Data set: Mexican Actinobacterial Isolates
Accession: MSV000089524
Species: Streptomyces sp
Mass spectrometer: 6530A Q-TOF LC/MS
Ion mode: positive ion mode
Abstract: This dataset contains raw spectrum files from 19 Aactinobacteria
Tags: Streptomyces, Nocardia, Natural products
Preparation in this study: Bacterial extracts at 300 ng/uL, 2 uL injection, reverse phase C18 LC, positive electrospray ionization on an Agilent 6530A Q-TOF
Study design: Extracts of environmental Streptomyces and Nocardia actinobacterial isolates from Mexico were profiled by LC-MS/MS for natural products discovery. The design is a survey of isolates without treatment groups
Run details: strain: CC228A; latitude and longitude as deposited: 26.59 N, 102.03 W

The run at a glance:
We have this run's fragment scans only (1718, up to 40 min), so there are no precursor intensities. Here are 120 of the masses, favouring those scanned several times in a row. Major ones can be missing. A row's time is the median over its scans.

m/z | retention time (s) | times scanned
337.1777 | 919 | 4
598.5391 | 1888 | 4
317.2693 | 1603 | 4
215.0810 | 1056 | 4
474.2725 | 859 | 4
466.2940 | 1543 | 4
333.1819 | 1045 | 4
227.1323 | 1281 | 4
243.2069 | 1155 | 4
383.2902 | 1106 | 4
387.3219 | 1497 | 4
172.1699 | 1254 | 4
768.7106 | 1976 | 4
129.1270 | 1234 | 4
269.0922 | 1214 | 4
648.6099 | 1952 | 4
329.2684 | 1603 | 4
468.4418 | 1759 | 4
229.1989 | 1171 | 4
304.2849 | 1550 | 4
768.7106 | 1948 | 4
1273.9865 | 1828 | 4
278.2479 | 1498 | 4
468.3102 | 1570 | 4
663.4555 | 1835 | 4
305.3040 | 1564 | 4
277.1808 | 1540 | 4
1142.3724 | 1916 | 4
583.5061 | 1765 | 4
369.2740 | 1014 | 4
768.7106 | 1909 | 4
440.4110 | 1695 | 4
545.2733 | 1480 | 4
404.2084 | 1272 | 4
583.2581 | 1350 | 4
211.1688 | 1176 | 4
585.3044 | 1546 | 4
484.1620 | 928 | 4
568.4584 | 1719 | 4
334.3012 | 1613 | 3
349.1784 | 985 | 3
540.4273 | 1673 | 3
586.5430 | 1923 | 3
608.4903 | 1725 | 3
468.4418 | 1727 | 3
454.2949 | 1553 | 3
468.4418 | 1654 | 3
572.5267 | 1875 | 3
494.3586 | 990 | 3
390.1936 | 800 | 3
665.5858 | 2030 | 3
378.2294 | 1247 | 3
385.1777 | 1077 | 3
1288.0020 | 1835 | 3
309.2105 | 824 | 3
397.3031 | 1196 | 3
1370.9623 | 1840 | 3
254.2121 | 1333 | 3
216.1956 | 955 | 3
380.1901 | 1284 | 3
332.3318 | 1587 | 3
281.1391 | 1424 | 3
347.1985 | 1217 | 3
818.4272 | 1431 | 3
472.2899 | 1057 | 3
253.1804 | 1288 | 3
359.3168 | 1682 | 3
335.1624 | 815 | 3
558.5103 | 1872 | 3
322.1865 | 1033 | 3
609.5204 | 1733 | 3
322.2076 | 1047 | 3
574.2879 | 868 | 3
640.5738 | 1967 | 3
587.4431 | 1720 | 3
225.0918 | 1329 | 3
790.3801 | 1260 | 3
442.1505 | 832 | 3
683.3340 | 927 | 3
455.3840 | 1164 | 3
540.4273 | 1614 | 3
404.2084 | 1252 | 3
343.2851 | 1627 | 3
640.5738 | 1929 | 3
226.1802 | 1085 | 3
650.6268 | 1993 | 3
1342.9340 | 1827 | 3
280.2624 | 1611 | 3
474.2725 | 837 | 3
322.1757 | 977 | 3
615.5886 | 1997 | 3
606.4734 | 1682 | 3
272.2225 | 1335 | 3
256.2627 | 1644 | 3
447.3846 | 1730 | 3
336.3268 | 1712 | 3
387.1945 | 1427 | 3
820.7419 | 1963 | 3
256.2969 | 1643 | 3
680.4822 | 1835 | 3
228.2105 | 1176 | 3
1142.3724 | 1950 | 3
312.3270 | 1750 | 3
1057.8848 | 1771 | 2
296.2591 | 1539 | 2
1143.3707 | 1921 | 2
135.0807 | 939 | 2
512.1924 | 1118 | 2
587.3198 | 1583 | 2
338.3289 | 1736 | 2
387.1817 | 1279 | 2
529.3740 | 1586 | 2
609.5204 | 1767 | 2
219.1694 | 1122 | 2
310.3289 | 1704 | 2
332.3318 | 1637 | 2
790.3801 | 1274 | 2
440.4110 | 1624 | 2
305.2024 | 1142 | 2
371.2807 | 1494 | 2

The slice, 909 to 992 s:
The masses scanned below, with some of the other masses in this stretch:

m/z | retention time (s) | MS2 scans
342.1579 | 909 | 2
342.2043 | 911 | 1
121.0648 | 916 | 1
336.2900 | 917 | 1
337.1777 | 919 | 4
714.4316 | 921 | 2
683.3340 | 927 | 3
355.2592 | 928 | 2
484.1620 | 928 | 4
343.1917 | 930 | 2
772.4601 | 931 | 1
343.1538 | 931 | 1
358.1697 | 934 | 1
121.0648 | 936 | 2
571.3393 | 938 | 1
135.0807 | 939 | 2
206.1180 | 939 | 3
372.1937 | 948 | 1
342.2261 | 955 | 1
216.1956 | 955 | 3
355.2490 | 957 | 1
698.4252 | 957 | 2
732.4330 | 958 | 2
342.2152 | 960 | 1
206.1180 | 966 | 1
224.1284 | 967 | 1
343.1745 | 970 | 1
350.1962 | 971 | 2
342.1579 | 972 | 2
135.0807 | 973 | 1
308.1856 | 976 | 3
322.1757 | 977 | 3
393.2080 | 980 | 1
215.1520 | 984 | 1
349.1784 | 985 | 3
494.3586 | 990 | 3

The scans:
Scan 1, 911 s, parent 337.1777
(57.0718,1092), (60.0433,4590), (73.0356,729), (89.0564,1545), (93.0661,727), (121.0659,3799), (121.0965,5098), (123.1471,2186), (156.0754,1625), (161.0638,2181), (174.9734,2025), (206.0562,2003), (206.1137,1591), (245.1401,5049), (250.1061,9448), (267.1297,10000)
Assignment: By mass alone: 60.0433 C2H6NO+, 57.0718 C4H9+.

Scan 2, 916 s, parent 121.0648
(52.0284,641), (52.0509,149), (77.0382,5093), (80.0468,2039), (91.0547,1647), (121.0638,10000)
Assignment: Ion formula C8H9O+; adduct and structure open. Estimated probability 1.00.
Annotated peaks:
m/z 77.0382 C6H5+
m/z 91.0547 C7H7+
m/z 121.0638 C8H9O+ (precursor)

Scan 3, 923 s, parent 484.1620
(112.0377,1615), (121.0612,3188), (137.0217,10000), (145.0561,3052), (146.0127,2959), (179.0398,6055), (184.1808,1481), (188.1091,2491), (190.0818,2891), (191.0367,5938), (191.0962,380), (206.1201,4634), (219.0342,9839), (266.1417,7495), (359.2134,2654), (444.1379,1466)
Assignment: Ranked ion formulas (unconfirmed): C23H31KN3O4S+, score 0.56. If right, neutral C23H31N3O4S, [M+K]+. If C23H31KN3O4S+: fragment formulas: 444.1379 C20H27KN3O4S+, 359.2134 C21H31N2OS+, 191.0367 C7H11O4S+, 190.0818 C6H12N3O4+, 184.1808 C10H22N3+, 146.0127 C5H5KN3+, 121.0612 C3H9N2O3+, 112.0377 C5H6NO2+.

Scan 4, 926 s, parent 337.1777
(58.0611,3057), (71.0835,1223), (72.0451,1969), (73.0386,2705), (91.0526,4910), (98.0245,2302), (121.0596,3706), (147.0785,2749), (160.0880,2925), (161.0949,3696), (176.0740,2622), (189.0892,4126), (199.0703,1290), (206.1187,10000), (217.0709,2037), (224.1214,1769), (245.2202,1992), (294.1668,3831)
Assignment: By mass alone: 98.0245 C4H4NO2+, 73.0386 C2H5N2O+, 72.0451 C3H6NO+.

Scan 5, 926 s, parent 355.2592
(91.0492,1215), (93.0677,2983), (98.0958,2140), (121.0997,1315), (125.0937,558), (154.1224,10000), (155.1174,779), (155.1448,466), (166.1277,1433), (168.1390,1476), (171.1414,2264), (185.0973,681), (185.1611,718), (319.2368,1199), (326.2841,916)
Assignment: Neutral losses: 2 H2O to 319.2368. Ranked ion formulas (unconfirmed): C19H35N2O4+, score 0.56. If right, neutral C19H34N2O4, [M+H]+. If C19H35N2O4+: peaks explained: 319.2368 C19H31N2O2+, 185.0973 C13H13O+, 168.1390 C10H18NO+, 155.1448 C10H19O+, 155.1174 C8H15N2O+, 154.1224 C9H16NO+, 121.0997 C9H13+, 98.0958 C6H12N+, 93.0677 C2H9N2O2+, 91.0492 C2H7N2O2+.

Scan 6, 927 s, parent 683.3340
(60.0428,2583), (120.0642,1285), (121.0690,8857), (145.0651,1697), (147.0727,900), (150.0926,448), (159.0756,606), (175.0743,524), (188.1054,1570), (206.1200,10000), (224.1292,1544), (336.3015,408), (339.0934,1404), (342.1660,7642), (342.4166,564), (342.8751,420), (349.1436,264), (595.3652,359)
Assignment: By mass alone: 120.0642 C4H10NO3+, 60.0428 C2H6NO+.

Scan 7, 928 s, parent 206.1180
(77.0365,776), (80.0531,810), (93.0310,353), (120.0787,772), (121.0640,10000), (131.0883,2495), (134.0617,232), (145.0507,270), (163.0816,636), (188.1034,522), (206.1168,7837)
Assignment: Ion formula probably C12H16NO2+. Estimated probability 0.73.
Annotated peaks:
m/z 121.0640 C8H9O+
m/z 206.1168 C12H16NO2+ (precursor)

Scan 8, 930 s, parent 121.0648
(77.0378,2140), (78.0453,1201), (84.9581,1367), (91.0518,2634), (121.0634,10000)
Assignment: Ion formula C8H9O+; adduct and structure open.

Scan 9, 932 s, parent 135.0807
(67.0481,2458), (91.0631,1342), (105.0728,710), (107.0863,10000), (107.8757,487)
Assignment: C9H11O+; most likely C9H10O as [M+H]+. No structure assigned. Estimated probability 0.83.
Candidates for C9H10O [M+H]+, with the chance of each:
2-but-1-en-3-yn-2-ylpent-2-enal, C#CC(=C)C(C=O)=CCC, p=37%
2,4-Dimethylbenzaldehyde, Cc1ccc(C=O)c(C)c1, p=7%
3-ethylidenebicyclo[2.2.1]hept-5-en-2-one, CC=C1C(=O)C2C=CC1C2, p=5%
not listed, p=51%
Annotated peaks:
m/z 107.0863 C8H11+

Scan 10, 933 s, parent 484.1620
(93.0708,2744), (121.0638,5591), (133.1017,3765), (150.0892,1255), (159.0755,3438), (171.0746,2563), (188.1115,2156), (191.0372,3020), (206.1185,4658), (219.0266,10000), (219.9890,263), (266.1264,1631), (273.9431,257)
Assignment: By mass alone: 93.0708 C7H9+.

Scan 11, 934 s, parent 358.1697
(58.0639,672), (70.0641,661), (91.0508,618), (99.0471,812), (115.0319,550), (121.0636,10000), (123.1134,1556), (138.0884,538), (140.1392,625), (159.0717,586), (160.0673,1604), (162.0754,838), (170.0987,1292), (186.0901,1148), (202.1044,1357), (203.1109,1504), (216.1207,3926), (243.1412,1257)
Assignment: By mass alone: 70.0641 C4H8N+, 58.0639 C3H8N+.

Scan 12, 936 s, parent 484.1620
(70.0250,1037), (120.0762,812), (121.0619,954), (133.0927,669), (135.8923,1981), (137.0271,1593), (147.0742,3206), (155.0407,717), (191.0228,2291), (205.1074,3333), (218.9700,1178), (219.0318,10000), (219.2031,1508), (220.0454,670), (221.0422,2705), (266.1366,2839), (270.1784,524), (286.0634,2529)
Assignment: No annotation.

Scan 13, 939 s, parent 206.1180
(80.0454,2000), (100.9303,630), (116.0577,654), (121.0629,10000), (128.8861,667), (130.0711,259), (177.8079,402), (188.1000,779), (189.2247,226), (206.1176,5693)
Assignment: Ion formula C12H16NO2+; adduct and structure open. This scan alone may not settle the call. Some main peaks are unassigned, so the spectrum may be mixed.

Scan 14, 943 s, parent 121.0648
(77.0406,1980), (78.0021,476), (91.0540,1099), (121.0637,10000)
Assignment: Ion formula probably C8H9O+.

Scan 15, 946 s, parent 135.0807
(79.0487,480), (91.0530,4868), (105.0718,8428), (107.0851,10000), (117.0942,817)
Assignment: C9H11O+; most likely C9H10O as [M+H]+. No structure assigned. Estimated probability 0.86.
Candidates for C9H10O [M+H]+, with the chance of each:
Cinnamic alcohol, OCC=Cc1ccccc1, p=25%
6,6-dimethylhepta-2,4-diynal, CC(C)(C)C#CC#CC=O, p=3%
not listed, p=72%
Annotated peaks:
m/z 91.0530 C7H7+
m/z 105.0718 C8H9+
m/z 107.0851 C8H11+

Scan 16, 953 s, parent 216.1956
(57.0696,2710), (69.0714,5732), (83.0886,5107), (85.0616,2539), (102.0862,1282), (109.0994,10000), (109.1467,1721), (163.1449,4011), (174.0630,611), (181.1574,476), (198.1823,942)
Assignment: Ion formula C12H26NO2+; adduct and structure open. Estimated probability 0.98.
Annotated peaks:
m/z 57.0696 C4H9+
m/z 69.0714 C5H9+
m/z 109.0994 C8H13+
m/z 181.1574 C12H21O+

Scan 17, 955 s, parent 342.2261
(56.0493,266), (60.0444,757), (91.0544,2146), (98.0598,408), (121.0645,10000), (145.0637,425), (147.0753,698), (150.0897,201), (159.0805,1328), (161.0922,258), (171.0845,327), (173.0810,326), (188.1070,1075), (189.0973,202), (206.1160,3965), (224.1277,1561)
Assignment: By mass alone: 60.0444 C2H6NO+.

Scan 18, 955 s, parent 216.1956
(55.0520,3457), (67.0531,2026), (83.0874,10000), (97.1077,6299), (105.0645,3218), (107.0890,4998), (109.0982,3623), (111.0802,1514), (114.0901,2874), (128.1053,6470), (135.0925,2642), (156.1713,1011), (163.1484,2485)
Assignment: Ion formula probably C12H26NO2+. Estimated probability 0.64.
Annotated peaks:
m/z 67.0531 C5H7+
m/z 83.0874 C6H11+
m/z 111.0802 C7H11O+
m/z 114.0901 C6H12NO+
m/z 128.1053 C7H14NO+
m/z 163.1484 C12H19+

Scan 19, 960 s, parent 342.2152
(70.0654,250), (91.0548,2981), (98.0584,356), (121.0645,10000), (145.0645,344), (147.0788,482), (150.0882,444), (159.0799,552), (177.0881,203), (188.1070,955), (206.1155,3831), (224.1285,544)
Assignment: No annotation.

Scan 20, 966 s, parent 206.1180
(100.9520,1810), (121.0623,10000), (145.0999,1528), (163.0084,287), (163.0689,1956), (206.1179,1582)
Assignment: Ion formula probably C12H16NO2+. Another ion of the same compound would help confirm this. Some main peaks are unassigned, so the spectrum may be mixed.

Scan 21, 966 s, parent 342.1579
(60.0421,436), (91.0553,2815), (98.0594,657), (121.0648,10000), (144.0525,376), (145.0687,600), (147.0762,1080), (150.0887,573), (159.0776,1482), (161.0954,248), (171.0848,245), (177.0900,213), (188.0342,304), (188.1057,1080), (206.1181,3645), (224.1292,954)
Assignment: No confident match or formula.

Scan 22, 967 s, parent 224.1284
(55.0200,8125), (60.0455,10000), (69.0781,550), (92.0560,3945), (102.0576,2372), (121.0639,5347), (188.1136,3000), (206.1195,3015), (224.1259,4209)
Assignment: Ion formula probably C12H18NO3+. Estimated probability 0.73.
Annotated peaks:
m/z 60.0455 C2H6NO+
m/z 121.0639 C8H9O+
m/z 206.1195 C12H16NO2+
m/z 224.1259 C12H18NO3+ (precursor)

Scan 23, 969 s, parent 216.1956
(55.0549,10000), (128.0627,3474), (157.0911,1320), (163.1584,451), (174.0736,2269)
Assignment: Ion formula C12H26NO2+; adduct and structure open. Estimated probability 0.95.
Annotated peaks:
m/z 55.0549 C4H7+

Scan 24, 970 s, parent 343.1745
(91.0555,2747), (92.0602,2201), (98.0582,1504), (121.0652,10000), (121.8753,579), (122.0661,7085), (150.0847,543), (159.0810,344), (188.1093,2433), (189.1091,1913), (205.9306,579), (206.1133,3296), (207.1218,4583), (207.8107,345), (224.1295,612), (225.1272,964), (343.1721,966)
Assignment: C15H28NaO7+; most likely C15H28O7 as [M+Na]+. No structure assigned. Another ion of the same compound would help confirm this. Estimated probability 0.85.
Annotated peaks:
m/z 91.0555 C7H7+
m/z 121.0652 C8H9O+
m/z 207.1218 C9H19O5+
m/z 343.1721 C15H28NaO7+ (precursor)

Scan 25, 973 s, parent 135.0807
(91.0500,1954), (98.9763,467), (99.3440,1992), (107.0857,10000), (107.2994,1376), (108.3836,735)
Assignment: C9H11O+; most likely C9H10O as [M+H]+. No structure assigned. Estimated probability 0.95.
Candidates for C9H10O [M+H]+, with the chance of each:
2,4-Dimethylbenzaldehyde, Cc1ccc(C=O)c(C)c1, p=41%
1-ethenylbicyclo[2.2.1]hept-5-en-2-one, C=CC12C=CC(CC1=O)C2, p=11%
3,4-Dimethylbenzaldehyde, Cc1ccc(C=O)cc1C, p=9%
not listed, p=39%
Annotated peaks:
m/z 107.0857 C8H11+

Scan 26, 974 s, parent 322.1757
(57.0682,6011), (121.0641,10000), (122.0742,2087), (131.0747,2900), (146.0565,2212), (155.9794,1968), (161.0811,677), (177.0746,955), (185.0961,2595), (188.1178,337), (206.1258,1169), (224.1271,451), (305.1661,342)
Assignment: Ion formula probably C16H24N3O4+. Estimated probability 0.81.
Annotated peaks:
m/z 57.0682 C4H9+
m/z 121.0641 C8H9O+
m/z 146.0565 C4H8N3O3+
m/z 161.0811 C7H13O4+
m/z 185.0961 C13H13O+
m/z 224.1271 C12H18NO3+

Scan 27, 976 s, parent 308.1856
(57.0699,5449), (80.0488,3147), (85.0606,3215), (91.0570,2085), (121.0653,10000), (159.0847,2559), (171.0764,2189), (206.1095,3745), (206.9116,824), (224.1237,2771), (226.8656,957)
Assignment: Ion formula probably C17H26NO4+. Estimated probability 0.51.
Annotated peaks:
m/z 57.0699 C4H9+
m/z 80.0488 C5H6N+
m/z 121.0653 C8H9O+

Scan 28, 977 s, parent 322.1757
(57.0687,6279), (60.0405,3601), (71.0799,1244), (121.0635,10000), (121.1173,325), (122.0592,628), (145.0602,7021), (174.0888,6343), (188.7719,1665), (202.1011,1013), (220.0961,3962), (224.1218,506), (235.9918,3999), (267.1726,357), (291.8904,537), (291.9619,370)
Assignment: Ion formula probably C16H24N3O4+. This scan alone may not settle the call. Estimated probability 0.79.
Annotated peaks:
m/z 57.0687 C4H9+
m/z 122.0592 C7H8NO+
m/z 145.0602 C5H9N2O3+
m/z 220.0961 C12H14NO3+

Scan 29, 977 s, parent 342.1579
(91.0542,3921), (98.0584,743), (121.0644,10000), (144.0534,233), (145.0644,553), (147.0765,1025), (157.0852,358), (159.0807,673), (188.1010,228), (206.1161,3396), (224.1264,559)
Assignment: No confident match or formula.

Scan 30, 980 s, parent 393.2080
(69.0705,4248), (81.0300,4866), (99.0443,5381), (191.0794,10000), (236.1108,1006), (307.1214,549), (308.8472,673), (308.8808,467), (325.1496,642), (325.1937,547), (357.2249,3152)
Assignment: By mass alone: 69.0705 C5H9+.

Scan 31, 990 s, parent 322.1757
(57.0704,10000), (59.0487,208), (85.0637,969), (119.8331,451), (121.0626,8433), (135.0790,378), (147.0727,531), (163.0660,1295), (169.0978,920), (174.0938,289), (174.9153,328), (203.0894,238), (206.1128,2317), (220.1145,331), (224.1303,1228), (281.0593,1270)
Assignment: By mass alone: 57.0704 C4H9+. Ranked ion formulas (unconfirmed): C16H24N3O4+, score 0.38.

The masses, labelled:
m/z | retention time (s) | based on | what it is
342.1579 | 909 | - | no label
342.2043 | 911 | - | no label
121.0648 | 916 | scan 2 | C8H9O+
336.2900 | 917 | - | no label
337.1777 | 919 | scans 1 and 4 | no label
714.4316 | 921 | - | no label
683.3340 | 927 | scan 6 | no label
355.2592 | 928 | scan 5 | no label
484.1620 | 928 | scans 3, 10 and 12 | no label
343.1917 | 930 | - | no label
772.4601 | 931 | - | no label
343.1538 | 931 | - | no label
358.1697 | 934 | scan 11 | no label
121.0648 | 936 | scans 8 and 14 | probably C8H9O+
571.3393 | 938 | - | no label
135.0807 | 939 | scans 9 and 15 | probably C9H10O [M+H]+
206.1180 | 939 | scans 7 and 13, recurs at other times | tentatively C12H16NO2+ (perhaps background, or a peak's tail)
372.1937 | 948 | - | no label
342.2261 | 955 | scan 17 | no label
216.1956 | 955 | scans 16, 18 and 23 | C12H26NO2+
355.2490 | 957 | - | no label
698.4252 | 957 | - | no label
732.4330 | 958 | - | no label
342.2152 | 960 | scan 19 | no label
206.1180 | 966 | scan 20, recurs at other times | tentatively C12H16NO2+ (the spectrum may be mixed) (perhaps background, or a peak's tail)
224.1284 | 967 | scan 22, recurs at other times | tentatively C12H18NO3+ (perhaps background, or a peak's tail)
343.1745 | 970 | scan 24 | probably C15H28O7 [M+Na]+
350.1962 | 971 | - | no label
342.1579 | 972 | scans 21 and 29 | no label
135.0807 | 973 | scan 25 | probably C9H10O [M+H]+
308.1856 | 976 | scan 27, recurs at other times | tentatively C17H26NO4+ (perhaps background, or a peak's tail)
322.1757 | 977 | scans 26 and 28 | tentatively C16H24N3O4+
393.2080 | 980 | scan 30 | no label
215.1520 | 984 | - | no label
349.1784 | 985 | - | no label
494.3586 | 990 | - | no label